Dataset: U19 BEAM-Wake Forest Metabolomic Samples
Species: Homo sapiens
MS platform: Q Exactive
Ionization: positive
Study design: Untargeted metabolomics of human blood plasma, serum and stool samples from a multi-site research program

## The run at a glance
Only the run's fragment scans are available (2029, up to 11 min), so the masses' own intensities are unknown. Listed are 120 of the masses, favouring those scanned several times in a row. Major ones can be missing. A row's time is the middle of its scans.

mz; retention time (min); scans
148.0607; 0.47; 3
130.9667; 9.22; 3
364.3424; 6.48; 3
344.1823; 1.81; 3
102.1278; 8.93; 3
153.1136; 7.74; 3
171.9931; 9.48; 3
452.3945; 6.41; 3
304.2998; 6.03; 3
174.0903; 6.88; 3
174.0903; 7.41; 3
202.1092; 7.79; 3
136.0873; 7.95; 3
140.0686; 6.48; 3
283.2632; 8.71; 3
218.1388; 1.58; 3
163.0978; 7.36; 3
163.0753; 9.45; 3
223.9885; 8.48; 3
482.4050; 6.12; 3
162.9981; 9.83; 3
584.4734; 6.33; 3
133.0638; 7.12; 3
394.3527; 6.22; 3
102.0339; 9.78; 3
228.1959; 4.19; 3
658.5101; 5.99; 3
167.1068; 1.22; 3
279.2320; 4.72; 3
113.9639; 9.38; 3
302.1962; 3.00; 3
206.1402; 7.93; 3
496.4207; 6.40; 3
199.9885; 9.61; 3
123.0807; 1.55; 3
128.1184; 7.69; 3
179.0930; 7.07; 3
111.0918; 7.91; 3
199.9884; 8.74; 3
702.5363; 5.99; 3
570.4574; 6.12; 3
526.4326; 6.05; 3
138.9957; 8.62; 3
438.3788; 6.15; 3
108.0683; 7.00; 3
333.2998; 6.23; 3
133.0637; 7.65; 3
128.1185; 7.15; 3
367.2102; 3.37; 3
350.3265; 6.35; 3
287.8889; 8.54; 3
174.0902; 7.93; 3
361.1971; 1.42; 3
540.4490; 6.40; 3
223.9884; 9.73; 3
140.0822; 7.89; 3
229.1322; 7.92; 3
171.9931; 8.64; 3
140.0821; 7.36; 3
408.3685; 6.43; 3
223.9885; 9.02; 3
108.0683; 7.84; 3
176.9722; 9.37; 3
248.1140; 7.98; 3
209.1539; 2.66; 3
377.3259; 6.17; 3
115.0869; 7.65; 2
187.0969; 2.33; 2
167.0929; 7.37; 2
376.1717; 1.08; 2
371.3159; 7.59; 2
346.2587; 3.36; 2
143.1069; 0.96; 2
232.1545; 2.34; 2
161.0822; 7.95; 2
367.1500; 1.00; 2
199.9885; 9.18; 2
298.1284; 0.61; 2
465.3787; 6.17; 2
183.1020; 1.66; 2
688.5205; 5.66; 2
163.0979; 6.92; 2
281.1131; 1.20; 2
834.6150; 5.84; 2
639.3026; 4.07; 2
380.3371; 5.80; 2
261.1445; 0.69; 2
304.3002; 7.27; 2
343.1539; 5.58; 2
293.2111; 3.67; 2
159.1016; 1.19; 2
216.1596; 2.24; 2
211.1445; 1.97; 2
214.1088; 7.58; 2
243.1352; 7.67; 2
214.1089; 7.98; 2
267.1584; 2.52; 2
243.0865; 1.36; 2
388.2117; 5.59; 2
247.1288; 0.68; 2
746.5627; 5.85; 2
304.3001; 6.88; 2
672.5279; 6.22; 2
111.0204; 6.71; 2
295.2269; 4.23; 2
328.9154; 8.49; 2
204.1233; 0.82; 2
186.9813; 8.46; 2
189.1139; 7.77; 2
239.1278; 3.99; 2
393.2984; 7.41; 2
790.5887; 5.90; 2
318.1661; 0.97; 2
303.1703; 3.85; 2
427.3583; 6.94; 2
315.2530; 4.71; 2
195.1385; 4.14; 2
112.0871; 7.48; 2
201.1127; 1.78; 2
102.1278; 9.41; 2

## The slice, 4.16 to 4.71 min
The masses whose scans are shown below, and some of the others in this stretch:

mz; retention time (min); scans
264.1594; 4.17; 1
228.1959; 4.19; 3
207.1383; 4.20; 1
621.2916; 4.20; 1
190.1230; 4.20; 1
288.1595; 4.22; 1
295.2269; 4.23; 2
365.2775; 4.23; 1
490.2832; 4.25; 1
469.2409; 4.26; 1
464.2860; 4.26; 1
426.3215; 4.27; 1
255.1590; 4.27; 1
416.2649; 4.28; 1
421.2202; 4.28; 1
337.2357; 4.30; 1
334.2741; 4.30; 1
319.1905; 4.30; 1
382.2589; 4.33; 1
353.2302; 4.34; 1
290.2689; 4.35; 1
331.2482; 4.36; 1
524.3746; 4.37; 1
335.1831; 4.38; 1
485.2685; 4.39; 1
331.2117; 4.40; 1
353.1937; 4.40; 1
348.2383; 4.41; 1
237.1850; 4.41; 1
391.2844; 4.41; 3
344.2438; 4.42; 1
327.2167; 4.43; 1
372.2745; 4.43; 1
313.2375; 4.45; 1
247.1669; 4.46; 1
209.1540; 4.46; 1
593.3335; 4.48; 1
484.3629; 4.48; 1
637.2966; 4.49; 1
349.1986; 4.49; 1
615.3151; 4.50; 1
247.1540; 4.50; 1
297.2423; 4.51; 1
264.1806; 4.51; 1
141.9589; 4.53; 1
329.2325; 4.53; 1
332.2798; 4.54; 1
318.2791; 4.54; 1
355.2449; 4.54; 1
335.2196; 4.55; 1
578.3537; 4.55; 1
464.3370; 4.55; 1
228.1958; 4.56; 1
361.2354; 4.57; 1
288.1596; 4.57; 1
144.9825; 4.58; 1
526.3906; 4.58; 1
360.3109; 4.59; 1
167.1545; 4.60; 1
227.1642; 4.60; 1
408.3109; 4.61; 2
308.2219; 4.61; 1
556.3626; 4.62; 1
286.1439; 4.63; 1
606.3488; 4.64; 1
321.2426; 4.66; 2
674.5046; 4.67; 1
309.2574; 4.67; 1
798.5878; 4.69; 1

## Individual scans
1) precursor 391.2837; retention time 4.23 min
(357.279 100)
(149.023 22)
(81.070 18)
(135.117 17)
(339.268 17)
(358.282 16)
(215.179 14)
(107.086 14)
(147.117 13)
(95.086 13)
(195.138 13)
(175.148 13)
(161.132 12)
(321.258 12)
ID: Ion C24H39O4+, likely [M+H]+ of C24H38O4; structure open. (p = 0.74).
Annotated peaks: m/z 81.070 C6H9+ | m/z 95.086 C7H11+ | m/z 107.086 C8H11+ | m/z 135.117 C10H15+ | m/z 147.117 C11H15+ | m/z 149.023 C8H5O3+ | m/z 161.132 C12H17+ | m/z 175.148 C13H19+ | m/z 195.138 C12H19O2+ loss of C12H20O2 | m/z 215.179 C16H23+ loss of C8H16O4

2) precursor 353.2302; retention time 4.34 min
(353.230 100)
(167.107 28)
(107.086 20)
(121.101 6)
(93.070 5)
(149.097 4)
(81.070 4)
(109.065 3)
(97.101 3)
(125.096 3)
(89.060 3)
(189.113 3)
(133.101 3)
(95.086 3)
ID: A weak lead: FA 18:1;O3, C18H34O5, [M+Na]+. This scan alone may not settle the call. (p = 0.55).
Annotated peaks: m/z 81.070 C6H9+ | m/z 93.070 C7H9+ | m/z 95.086 C7H11+ | m/z 97.101 C7H13+ | m/z 107.086 C8H11+ | m/z 109.065 C7H9O+ | m/z 121.101 C9H13+ | m/z 125.096 C8H13O+ | m/z 133.101 C10H13+ | m/z 149.097 C10H13O+ | m/z 167.107 C10H15O2+ | m/z 189.113 C9H17O4+ loss of C9H17NaO | m/z 353.230 C18H34NaO5+ (precursor)

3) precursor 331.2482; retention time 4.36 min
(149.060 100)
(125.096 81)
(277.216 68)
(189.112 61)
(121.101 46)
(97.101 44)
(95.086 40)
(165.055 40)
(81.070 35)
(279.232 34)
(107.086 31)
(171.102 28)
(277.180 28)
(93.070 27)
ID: Elutes with scan 2, and the two masses fit one molecule, C18H34O5, as [M+Na]+ there and [M+H]+ here. So this ion is probably C18H35O5+.
Annotated peaks: m/z 81.070 C6H9+ | m/z 93.070 C7H9+ | m/z 95.086 C7H11+ | m/z 97.101 C7H13+ | m/z 107.086 C8H11+ | m/z 121.101 C9H13+ | m/z 125.096 C8H13O+ | m/z 149.060 C9H9O2+ | m/z 171.102 C9H15O3+ loss of C9H20O2 | m/z 189.112 C9H17O4+ loss of C9H18O | m/z 277.216 C18H29O2+ loss of 3 H2O

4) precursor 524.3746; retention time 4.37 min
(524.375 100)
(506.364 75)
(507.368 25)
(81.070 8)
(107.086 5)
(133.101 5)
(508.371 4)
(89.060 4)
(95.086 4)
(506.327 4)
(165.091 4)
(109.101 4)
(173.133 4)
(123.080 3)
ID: Best ion formula, uncertain: C33H50NO4+. (p = 0.51).
Annotated peaks: m/z 81.070 C6H9+ | m/z 95.086 C7H11+ | m/z 107.086 C8H11+ | m/z 109.101 C8H13+ | m/z 133.101 C10H13+ | m/z 165.091 C10H13O2+ | m/z 173.133 C13H17+ | m/z 506.364 C33H48NO3+ loss of H2O | m/z 524.375 C33H50NO4+ (precursor)

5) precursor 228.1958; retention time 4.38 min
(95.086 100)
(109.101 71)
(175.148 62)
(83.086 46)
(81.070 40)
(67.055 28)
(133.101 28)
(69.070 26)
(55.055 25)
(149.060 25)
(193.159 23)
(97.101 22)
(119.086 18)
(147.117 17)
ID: The ion is C13H26NO2+. (p = 1.00). Class: Fatty Acyls.
Annotated peaks: m/z 55.055 C4H7+ loss of C9H19NO2 | m/z 67.055 C5H7+ loss of C8H19NO2 | m/z 69.070 C5H9+ loss of C8H17NO2 | m/z 81.070 C6H9+ loss of C7H17NO2 | m/z 83.086 C6H11+ loss of C7H15NO2 | m/z 95.086 C7H11+ loss of C6H15NO2 | m/z 97.101 C7H13+ loss of C6H13NO2 | m/z 109.101 C8H13+ loss of C5H13NO2 | m/z 119.086 C9H11+ | m/z 133.101 C10H13+ | m/z 147.117 C11H15+ | m/z 175.148 C13H19+ loss of 2 H2O + NH3 | m/z 193.159 C13H21O+ loss of H2O + NH3

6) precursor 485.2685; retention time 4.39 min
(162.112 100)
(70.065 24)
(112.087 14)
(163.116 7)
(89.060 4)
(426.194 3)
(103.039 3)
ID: Candidate ion formulas, none certain: C24H41N2O6S+ 0.26. Small ions: 162.112 C7H16NO3+, 112.087 C5H10N3+, 70.065 C4H8N+. Commonly read as 70.065 (proline immonium), though other structures fit.

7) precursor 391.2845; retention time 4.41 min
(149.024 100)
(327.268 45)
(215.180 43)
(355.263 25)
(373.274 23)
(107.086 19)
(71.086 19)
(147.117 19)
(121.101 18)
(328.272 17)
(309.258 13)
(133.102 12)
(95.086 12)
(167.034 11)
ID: The ion is C24H39O4+. (p = 1.00). Class: Steroids and steroid derivatives.
Annotated peaks: m/z 71.086 C5H11+ | m/z 95.086 C7H11+ | m/z 107.086 C8H11+ | m/z 121.101 C9H13+ | m/z 133.102 C10H13+ | m/z 147.117 C11H15+ | m/z 149.024 C8H5O3+ | m/z 167.034 C8H7O4+ | m/z 215.180 C16H23+ loss of C8H16O4 | m/z 309.258 C23H33+ | m/z 327.268 C23H35O+ loss of CH2O2 + H2O | m/z 355.263 C24H35O2+ loss of 2 H2O | m/z 373.274 C24H37O3+ loss of H2O

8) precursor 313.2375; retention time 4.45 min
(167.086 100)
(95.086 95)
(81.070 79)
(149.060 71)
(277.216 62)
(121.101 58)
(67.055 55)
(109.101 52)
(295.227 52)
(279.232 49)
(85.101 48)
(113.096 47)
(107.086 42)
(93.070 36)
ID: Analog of FA 18:3;O; mass difference +18.0106, +H2O. 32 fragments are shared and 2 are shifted. Ion formula C18H33O4+. The scaffold is a hypothesis.
Annotated peaks: m/z 67.055 C5H7+ | m/z 81.070 C6H9+ | m/z 85.101 C6H13+ | m/z 93.070 C7H9+ | m/z 95.086 C7H11+ | m/z 107.086 C8H11+ | m/z 109.101 C8H13+ | m/z 113.096 C7H13O+ | m/z 121.101 C9H13+ loss of C9H20O4 | m/z 277.216 C18H29O2+ loss of 2 H2O | m/z 295.227 C18H31O3+ loss of H2O

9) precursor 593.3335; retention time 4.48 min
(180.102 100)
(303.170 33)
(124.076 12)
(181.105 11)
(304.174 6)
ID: Tentatively Urobilinogen, CCC1=C(C)C(Cc2[nH]c(Cc3[nH]c(CC4NC(=O)C(C)=C4CC)c(C)c3CCC(=O)O)c(CCC(=O)O)c2C)NC1=O (C33H44N4O6, [M+H]+). (p = 0.65). Class: Tetrapyrroles and derivatives.
Structure candidates for C33H44N4O6 [M+H]+, most likely first: Urobilinogen, CCC1=C(C)C(Cc2[nH]c(Cc3[nH]c(CC4NC(=O)C(C)=C4CC)c(C)c3CCC(=O)O)c(CCC(=O)O)c2C)NC1=O (0.65) | CCC1=C(C)C(Cc2[nH]c(Cc3[nH]c(CC4NC(=O)C(CC)=C4C)c(C)c3CCC(=O)O)c(CCC(=O)O)c2C)NC1=O (0.06) | not listed (0.29)
Annotated peaks: m/z 124.076 C7H10NO+ | m/z 180.102 C10H14NO2+ | m/z 303.170 C17H23N2O3+

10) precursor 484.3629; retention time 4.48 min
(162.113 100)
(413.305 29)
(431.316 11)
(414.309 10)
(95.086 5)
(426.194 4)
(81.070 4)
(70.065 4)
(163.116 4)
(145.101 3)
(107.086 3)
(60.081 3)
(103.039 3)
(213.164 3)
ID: Best ion formula, uncertain: C27H50NO6+. (p = 0.83).
Annotated peaks: m/z 95.086 C7H11+ | m/z 162.113 C7H16NO3+ | m/z 413.305 C27H41O3+ | m/z 431.316 C27H43O4+ loss of 2 H2O + NH3

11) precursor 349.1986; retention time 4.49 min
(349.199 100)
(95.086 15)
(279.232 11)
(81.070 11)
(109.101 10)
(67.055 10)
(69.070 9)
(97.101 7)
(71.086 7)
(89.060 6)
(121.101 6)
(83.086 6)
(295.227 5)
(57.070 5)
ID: Best ion formula, uncertain: C18H30NaO5+. (p = 0.57).
Annotated peaks: m/z 57.070 C4H9+ | m/z 67.055 C5H7+ | m/z 69.070 C5H9+ | m/z 71.086 C5H11+ | m/z 81.070 C6H9+ | m/z 83.086 C6H11+ | m/z 95.086 C7H11+ | m/z 97.101 C7H13+ | m/z 109.101 C8H13+ | m/z 121.101 C9H13+ | m/z 349.199 C18H30NaO5+ (precursor)

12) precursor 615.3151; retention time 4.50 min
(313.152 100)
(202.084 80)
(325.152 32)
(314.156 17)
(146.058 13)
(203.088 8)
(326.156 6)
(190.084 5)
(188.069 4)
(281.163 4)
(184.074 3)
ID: Comes out with scan 9, and the two masses fit one molecule, C33H44N4O6, as [M+H]+ there and [M+Na]+ here. Likely Urobilinogen, CCC1=C(C)C(Cc2[nH]c(Cc3[nH]c(CC4NC(=O)C(C)=C4CC)c(C)c3CCC(=O)O)c(CCC(=O)O)c2C)NC1=O (C33H44N4O6, [M+Na]+). (p = 0.73). Class: Tetrapyrroles and derivatives.
Structure candidates for C33H44N4O6 [M+Na]+, most likely first: Urobilinogen, CCC1=C(C)C(Cc2[nH]c(Cc3[nH]c(CC4NC(=O)C(C)=C4CC)c(C)c3CCC(=O)O)c(CCC(=O)O)c2C)NC1=O (0.73) | CCC1=C(C)C(Cc2[nH]c(Cc3[nH]c(CC4NC(=O)C(CC)=C4C)c(C)c3CCC(=O)O)c(CCC(=O)O)c2C)NC1=O (0.08) | not listed (0.19)
Annotated peaks: m/z 146.058 C7H9NNaO+ | m/z 188.069 C9H11NNaO2+ | m/z 190.084 C9H13NNaO2+ | m/z 202.084 C10H13NNaO2+ | m/z 281.163 C16H22N2NaO+ | m/z 313.152 C16H22N2NaO3+ | m/z 325.152 C17H22N2NaO3+

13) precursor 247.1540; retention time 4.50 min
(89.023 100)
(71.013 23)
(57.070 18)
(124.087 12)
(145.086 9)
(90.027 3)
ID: Tentatively dibutyl (s)-malate, CCCCOC(=O)CC(O)C(=O)OCCCC (C12H22O5, [M+H]+). (p = 0.67). Class: Hydroxy acids and derivatives.
Structure candidates for C12H22O5 [M+H]+, most likely first: dibutyl (s)-malate, CCCCOC(=O)CC(O)C(=O)OCCCC (0.67) | not listed (0.33)
Annotated peaks: m/z 57.070 C4H9+ loss of C8H14O5 | m/z 71.013 C3H3O2+ loss of C9H20O3 | m/z 89.023 C3H5O3+ loss of C9H18O2 | m/z 145.086 C7H13O3+ loss of C5H10O2

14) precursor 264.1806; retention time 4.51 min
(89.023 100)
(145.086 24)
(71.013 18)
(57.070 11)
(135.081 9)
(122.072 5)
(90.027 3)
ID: Appears at about the same time as scan 13, and the two masses fit one molecule, C12H22O5, as [M+H]+ there and [M+NH4]+ here. Likely dibutyl (s)-malate, CCCCOC(=O)CC(O)C(=O)OCCCC (C12H22O5, [M+NH4]+). (p = 0.72).
Structure candidates for C12H22O5 [M+NH4]+, most likely first: dibutyl (s)-malate, CCCCOC(=O)CC(O)C(=O)OCCCC (0.72) | not listed (0.28)
Annotated peaks: m/z 57.070 C4H9+ | m/z 71.013 C3H3O2+ | m/z 89.023 C3H5O3+ loss of C9H21NO2 | m/z 135.081 C9H11O+ | m/z 145.086 C7H13O3+ loss of C5H13NO2

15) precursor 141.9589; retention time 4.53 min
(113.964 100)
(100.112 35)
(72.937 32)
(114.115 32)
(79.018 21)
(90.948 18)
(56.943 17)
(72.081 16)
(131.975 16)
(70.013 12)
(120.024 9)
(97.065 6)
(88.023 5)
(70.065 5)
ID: Likely inorganic or metal-containing ion. (p = 0.80)

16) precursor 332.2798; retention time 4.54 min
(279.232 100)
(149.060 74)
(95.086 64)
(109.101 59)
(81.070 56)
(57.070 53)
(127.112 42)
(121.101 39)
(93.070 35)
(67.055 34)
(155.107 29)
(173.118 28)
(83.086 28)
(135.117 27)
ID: A weak lead: FA 18:1;O2, C18H34O4, [M+NH4]+. (p = 0.50).
Annotated peaks: m/z 57.070 C4H9+ | m/z 67.055 C5H7+ | m/z 81.070 C6H9+ | m/z 83.086 C6H11+ | m/z 93.070 C7H9+ | m/z 95.086 C7H11+ | m/z 109.101 C8H13+ | m/z 121.101 C9H13+ | m/z 127.112 C8H15O+ | m/z 135.117 C10H15+ | m/z 155.107 C9H15O2+ | m/z 173.118 C9H17O3+ loss of C9H21NO | m/z 279.232 C18H31O2+ loss of 2 H2O + NH3

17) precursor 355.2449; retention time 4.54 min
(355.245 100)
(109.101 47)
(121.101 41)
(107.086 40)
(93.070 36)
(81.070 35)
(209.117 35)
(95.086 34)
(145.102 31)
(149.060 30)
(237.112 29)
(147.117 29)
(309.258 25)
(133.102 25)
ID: Small ions: 147.117 C11H15+, 145.102 C11H13+, 133.102 C10H13+, 121.101 C9H13+, 109.101 C8H13+, 107.086 C8H11+, 95.086 C7H11+, 93.070 C7H9+, 81.070 C6H9+.

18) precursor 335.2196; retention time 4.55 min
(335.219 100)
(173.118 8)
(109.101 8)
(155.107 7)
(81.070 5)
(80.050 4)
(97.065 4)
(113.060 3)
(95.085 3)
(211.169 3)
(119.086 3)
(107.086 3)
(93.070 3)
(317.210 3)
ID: Ion C18H32NaO4+, likely [M+Na]+ of C18H32O4; structure open. (p = 0.72).
Annotated peaks: m/z 81.070 C6H9+ | m/z 93.070 C7H9+ | m/z 95.085 C7H11+ | m/z 97.065 C6H9O+ | m/z 107.086 C8H11+ | m/z 109.101 C8H13+ | m/z 113.060 C6H9O2+ | m/z 119.086 C9H11+ | m/z 155.107 C9H15O2+ loss of C9H17NaO2 | m/z 173.118 C9H17O3+ loss of C9H15NaO | m/z 211.169 C13H23O2+ loss of C5H9NaO2 | m/z 317.210 C18H30NaO3+ loss of H2O | m/z 335.219 C18H32NaO4+ (precursor)

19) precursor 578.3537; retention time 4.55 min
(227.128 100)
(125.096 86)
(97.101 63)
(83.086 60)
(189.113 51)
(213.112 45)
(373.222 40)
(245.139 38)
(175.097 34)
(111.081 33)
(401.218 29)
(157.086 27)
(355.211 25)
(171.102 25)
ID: Best ion formula, uncertain: C28H52NO11+.
Annotated peaks: m/z 83.086 C6H11+ | m/z 97.101 C7H13+ | m/z 111.081 C7H11O+ | m/z 125.096 C8H13O+ | m/z 157.086 C8H13O3+ | m/z 171.102 C9H15O3+ | m/z 175.097 C8H15O4+ | m/z 189.113 C9H17O4+ | m/z 213.112 C11H17O4+ | m/z 227.128 C12H19O4+ | m/z 245.139 C12H21O5+ | m/z 355.211 C19H31O6+ | m/z 373.222 C19H33O7+ | m/z 401.218 C20H33O8+ loss of C8H19NO3

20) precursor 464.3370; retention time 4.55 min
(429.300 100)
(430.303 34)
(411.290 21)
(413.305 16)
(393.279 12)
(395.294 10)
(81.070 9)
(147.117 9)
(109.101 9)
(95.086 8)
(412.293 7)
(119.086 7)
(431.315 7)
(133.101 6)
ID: Best ion formula, uncertain: C27H46NO5+. (p = 0.60).
Annotated peaks: m/z 81.070 C6H9+ | m/z 95.086 C7H11+ | m/z 109.101 C8H13+ | m/z 119.086 C9H11+ | m/z 133.101 C10H13+ | m/z 147.117 C11H15+ | m/z 393.279 C27H37O2+ | m/z 411.290 C27H39O3+ loss of 2 H2O + NH3 | m/z 429.300 C27H41O4+ loss of H2O + NH3

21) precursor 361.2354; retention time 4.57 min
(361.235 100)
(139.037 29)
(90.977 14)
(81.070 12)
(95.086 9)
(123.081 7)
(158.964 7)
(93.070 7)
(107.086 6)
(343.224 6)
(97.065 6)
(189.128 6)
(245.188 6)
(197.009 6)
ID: Ion C20H34NaO4+, likely [M+Na]+ of C20H34O4; structure open. (p = 0.90).
Annotated peaks: m/z 81.070 C6H9+ | m/z 93.070 C7H9+ | m/z 95.086 C7H11+ | m/z 97.065 C6H9O+ | m/z 107.086 C8H11+ | m/z 123.081 C8H11O+ | m/z 139.037 C5H8NaO3+ | m/z 189.128 C13H17O+ | m/z 245.188 C15H26NaO+ loss of C5H8O3 | m/z 343.224 C20H32NaO3+ loss of H2O | m/z 361.235 C20H34NaO4+ (precursor)

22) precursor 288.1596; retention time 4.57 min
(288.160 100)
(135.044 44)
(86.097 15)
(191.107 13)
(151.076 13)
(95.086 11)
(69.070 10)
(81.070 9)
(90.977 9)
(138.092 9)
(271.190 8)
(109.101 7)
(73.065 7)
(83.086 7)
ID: Likely Piperanine, O=C(C=CCCc1ccc2c(c1)OCO2)N1CCCCC1 (C17H21NO3, [M+H]+). (p = 0.90).
Structure candidates for C17H21NO3 [M+H]+, most likely first: Piperanine, O=C(C=CCCc1ccc2c(c1)OCO2)N1CCCCC1 (0.90) | CC(C)CNC(=O)C=CC=CCc1ccc2c(c1)OCO2 (0.04) | not listed (0.06)
Annotated peaks: m/z 69.070 C5H9+ | m/z 73.065 C4H9O+ | m/z 81.070 C6H9+ | m/z 83.086 C6H11+ | m/z 86.097 C5H12N+ | m/z 95.086 C7H11+ loss of C10H11NO3 | m/z 109.101 C8H13+ loss of C9H9NO3 | m/z 135.044 C8H7O2+ methylenedioxybenzyl or methoxybenzoyl | m/z 138.092 C8H12NO+ loss of C9H10O2 | m/z 151.076 C9H11O2+ loss of C8H11NO | m/z 191.107 C12H15O2+ loss of C5H7NO | m/z 288.160 C17H22NO3+ (precursor)

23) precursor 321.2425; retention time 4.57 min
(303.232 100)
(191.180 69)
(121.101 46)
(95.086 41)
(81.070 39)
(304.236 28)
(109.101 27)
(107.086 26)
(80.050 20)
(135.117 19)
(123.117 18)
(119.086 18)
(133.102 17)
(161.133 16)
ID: Ion C20H33O3+, likely [M+H]+ of C20H32O3; structure open. (p = 0.82).
Annotated peaks: m/z 81.070 C6H9+ | m/z 95.086 C7H11+ | m/z 107.086 C8H11+ | m/z 109.101 C8H13+ | m/z 119.086 C9H11+ | m/z 121.101 C9H13+ | m/z 123.117 C9H15+ loss of C11H18O3 | m/z 133.102 C10H13+ loss of C10H20O3 | m/z 135.117 C10H15+ loss of C10H18O3 | m/z 161.133 C12H17+ loss of C8H16O3 | m/z 191.180 C14H23+ loss of C6H10O3 | m/z 303.232 C20H31O2+ loss of H2O

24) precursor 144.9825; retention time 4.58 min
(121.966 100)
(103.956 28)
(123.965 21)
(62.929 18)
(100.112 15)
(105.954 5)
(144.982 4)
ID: Likely inorganic or metal-containing ion. (p = 0.80)

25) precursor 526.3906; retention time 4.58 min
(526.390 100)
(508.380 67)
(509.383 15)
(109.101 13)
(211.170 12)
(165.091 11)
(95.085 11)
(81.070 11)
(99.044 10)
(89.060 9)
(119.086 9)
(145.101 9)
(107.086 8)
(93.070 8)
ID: Candidate ion formulas, none certain: C33H52NO4+ 0.90. Assuming C33H52NO4+: assigned product ions: 508.380 C33H50NO3+, 211.170 C13H23O2+, 165.091 C10H13O2+, 145.101 C11H13+, 119.086 C9H11+, 109.101 C8H13+, 107.086 C8H11+, 99.044 C5H7O2+, 95.085 C7H11+, 93.070 C7H9+, 81.070 C6H9+. Precursor loses H2O to 508.380.

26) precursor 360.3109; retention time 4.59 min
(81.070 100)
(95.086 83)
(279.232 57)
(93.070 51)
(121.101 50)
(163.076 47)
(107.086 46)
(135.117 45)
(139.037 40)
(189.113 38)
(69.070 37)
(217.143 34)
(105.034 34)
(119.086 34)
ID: Ion C20H42NO4+, likely [M+NH4]+ of C20H38O4; structure open. (p = 0.84).
Annotated peaks: m/z 69.070 C5H9+ | m/z 81.070 C6H9+ | m/z 93.070 C7H9+ | m/z 95.086 C7H11+ | m/z 105.034 C7H5O+ | m/z 107.086 C8H11+ | m/z 119.086 C9H11+ | m/z 121.101 C9H13+ | m/z 135.117 C10H15+ | m/z 189.113 C9H17O4+ loss of C11H25N | m/z 217.143 C11H21O4+ loss of C9H21N | m/z 279.232 C18H31O2+

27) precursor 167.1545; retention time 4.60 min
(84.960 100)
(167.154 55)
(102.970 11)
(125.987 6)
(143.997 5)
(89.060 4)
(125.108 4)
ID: Best ion formula, uncertain: C10H19N2+. This spectrum alone may not be enough to confirm it. Some main peaks are unassigned, so the spectrum may be mixed.

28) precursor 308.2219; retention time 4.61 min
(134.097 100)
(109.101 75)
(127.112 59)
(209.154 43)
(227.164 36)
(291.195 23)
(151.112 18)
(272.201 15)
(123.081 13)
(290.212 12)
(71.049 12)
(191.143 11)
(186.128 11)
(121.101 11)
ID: The ion is C18H30NO3+. (p = 0.99).
Annotated peaks: m/z 71.049 C4H7O+ | m/z 109.101 C8H13+ loss of C10H17NO3 | m/z 121.101 C9H13+ loss of C9H17NO3 | m/z 123.081 C8H11O+ loss of C10H19NO2 | m/z 127.112 C8H15O+ loss of C10H15NO2 | m/z 134.097 C9H12N+ loss of C9H18O3 | m/z 151.112 C10H15O+ loss of C8H15NO2 | m/z 191.143 C13H19O+ loss of C5H11NO2 | m/z 209.154 C13H21O2+ loss of C5H9NO | m/z 227.164 C13H23O3+ loss of C5H7N | m/z 272.201 C18H26NO+ loss of 2 H2O | m/z 290.212 C18H28NO2+ loss of H2O | m/z 291.195 C18H27O3+ loss of NH3

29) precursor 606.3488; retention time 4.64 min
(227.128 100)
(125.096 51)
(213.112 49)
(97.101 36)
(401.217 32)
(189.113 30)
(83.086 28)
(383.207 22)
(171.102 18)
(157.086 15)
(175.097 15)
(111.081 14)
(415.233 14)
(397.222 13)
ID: Best ion formula, uncertain: C29H52NO12+.
Annotated peaks: m/z 83.086 C6H11+ | m/z 97.101 C7H13+ | m/z 111.081 C7H11O+ | m/z 125.096 C8H13O+ | m/z 157.086 C8H13O3+ | m/z 171.102 C9H15O3+ | m/z 175.097 C8H15O4+ | m/z 189.113 C9H17O4+ | m/z 213.112 C11H17O4+ | m/z 227.128 C12H19O4+ | m/z 383.207 C20H31O7+ | m/z 397.222 C21H33O7+ | m/z 401.217 C20H33O8+ | m/z 415.233 C21H35O8+ loss of C8H17NO4

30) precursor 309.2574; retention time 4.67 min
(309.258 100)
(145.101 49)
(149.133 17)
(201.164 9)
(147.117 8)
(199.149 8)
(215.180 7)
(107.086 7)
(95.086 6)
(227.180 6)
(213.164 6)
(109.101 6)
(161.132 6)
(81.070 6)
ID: Best ion formula, uncertain: C23H33+. May be an in-source fragment. (p = 0.87).
Annotated peaks: m/z 81.070 C6H9+ | m/z 95.086 C7H11+ | m/z 107.086 C8H11+ | m/z 109.101 C8H13+ | m/z 145.101 C11H13+ loss of C12H20 | m/z 147.117 C11H15+ loss of C12H18 | m/z 149.133 C11H17+ loss of C12H16 | m/z 161.132 C12H17+ loss of C11H16 | m/z 199.149 C15H19+ loss of C8H14 | m/z 201.164 C15H21+ loss of C8H12 | m/z 213.164 C16H21+ loss of C7H12 | m/z 215.180 C16H23+ loss of C7H10 | m/z 227.180 C17H23+ loss of C6H10 | m/z 309.258 C23H33+ (precursor)

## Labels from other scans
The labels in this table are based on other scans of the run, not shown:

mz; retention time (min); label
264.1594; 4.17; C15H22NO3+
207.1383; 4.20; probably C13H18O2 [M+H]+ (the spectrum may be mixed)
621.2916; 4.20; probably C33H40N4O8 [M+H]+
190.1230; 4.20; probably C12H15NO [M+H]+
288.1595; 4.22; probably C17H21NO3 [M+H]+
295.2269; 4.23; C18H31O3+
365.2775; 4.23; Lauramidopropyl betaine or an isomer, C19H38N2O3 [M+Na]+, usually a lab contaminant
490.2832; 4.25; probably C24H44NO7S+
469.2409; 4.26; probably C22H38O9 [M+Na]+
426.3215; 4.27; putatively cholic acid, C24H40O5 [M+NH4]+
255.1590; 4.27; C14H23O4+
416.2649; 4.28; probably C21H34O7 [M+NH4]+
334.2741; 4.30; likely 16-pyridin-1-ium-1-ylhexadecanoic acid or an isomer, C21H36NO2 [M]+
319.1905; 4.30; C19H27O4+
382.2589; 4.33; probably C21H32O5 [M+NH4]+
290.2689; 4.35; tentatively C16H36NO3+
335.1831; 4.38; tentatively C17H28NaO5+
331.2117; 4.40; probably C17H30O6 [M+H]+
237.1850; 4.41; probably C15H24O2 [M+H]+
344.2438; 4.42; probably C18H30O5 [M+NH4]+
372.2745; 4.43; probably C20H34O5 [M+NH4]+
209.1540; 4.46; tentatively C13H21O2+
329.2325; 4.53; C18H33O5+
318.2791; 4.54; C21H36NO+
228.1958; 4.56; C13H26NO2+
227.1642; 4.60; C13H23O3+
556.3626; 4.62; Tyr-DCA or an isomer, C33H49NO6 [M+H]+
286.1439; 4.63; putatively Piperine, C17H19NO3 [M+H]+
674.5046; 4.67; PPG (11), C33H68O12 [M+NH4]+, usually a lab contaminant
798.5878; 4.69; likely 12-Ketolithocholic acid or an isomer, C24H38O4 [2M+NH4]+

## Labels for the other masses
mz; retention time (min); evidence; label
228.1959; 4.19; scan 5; C13H26NO2+
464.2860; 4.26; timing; probably [M+NH4]+ of the molecule that gives 469.2409 (C22H38O9)
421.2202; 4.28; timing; probably [M+Na]+ of the molecule that gives 416.2649 (C21H34O7)
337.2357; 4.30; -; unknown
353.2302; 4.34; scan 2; tentatively FA 18:1;O3, C18H34O5 [M+Na]+
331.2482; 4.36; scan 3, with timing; probably [M+H]+ of the molecule that gives 353.2302 (tentatively FA 18:1;O3)
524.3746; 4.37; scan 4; tentatively C33H50NO4+
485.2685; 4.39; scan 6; unknown
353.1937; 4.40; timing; probably [M+Na]+ of the molecule that gives 331.2117 (C17H30O6)
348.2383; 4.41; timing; probably [M+NH4]+ of the molecule that gives 331.2117 (C17H30O6)
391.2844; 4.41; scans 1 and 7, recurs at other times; probably C24H38O4 [M+H]+ (perhaps background, or a peak's tail)
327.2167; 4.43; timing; probably [M+H]+ of the molecule that gives 344.2438 (C18H30O5)
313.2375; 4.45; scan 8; C18H33O4+
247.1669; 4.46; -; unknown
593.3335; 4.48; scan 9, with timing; probably [M+H]+ of the molecule that gives 615.3151 (likely Urobilinogen)
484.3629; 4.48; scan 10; tentatively C27H50NO6+
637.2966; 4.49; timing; probably [M+2Na-H]+ of the molecule that gives 615.3151 (likely Urobilinogen)
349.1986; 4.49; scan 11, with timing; probably [M+Na]+ of the molecule that gives 344.2438 (C18H30O5)
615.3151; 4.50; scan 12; likely Urobilinogen, C33H44N4O6 [M+Na]+
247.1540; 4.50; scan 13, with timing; probably [M+H]+ of the molecule that gives 264.1806 (likely dibutyl (s)-malate), usually a lab contaminant
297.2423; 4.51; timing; probably [M+H-H2O]+ of the molecule that gives 332.2798 (tentatively FA 18:1;O2)
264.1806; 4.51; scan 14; likely dibutyl (s)-malate, C12H22O5 [M+NH4]+, usually a lab contaminant
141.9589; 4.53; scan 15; probably an inorganic or metal-containing ion
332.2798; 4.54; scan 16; tentatively FA 18:1;O2, C18H34O4 [M+NH4]+
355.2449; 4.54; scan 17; unknown
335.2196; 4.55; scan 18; probably C18H32O4 [M+Na]+
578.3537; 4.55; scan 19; tentatively C28H52NO11+
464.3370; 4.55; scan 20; tentatively C27H46NO5+
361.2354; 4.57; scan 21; probably C20H34O4 [M+Na]+
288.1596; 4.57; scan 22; likely Piperanine, C17H21NO3 [M+H]+
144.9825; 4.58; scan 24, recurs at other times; probably an inorganic or metal-containing ion (perhaps background, or a peak's tail)
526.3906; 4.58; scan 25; unknown
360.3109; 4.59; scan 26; probably C20H38O4 [M+NH4]+
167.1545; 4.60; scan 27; tentatively C10H19N2+ (the spectrum may be mixed)
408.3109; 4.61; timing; probably [M+NH4]+ of the molecule that gives 798.5878 (likely 12-Ketolithocholic acid or an isomer)
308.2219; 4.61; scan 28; C18H30NO3+
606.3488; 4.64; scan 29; tentatively C29H52NO12+
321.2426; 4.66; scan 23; probably C20H32O3 [M+H]+
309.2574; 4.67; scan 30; tentatively C23H33+

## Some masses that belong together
- At 4.26 min, 2 masses probably come from one molecule, C22H38O9: 469.2409 [M+Na]+ and 464.2860 [M+NH4]+.
- At 4.28 min, 2 masses probably come from one molecule, C21H34O7: 416.2649 [M+NH4]+ and 421.2202 [M+Na]+.
- At 4.34 min, 2 masses probably come from one molecule, tentatively FA 18:1;O3 (C18H34O5): 353.2302 [M+Na]+ and 331.2482 [M+H]+.
- At 4.40 min, 3 masses probably come from one molecule, C17H30O6: 331.2117 [M+H]+, 353.1937 [M+Na]+ and 348.2383 [M+NH4]+.
- At 4.42 min, 3 masses probably come from one molecule, C18H30O5: 344.2438 [M+NH4]+, 327.2167 [M+H]+ and 349.1986 [M+Na]+.
- At 4.50 min, 3 masses probably come from one molecule, likely Urobilinogen (C33H44N4O6): 615.3151 [M+Na]+, 593.3335 [M+H]+ and 637.2966 [M+2Na-H]+.
- At 4.51 min, 2 masses probably come from one molecule, likely dibutyl (s)-malate (C12H22O5), usually a lab contaminant: 264.1806 [M+NH4]+ and 247.1540 [M+H]+.
- At 4.54 min, 2 masses probably come from one molecule, tentatively FA 18:1;O2 (C18H34O4): 332.2798 [M+NH4]+ and 297.2423 [M+H-H2O]+.
- At 4.69 min, 2 masses probably come from one molecule, likely 12-Ketolithocholic acid or an isomer (C24H38O4): 798.5878 [2M+NH4]+ and 408.3109 [M+NH4]+.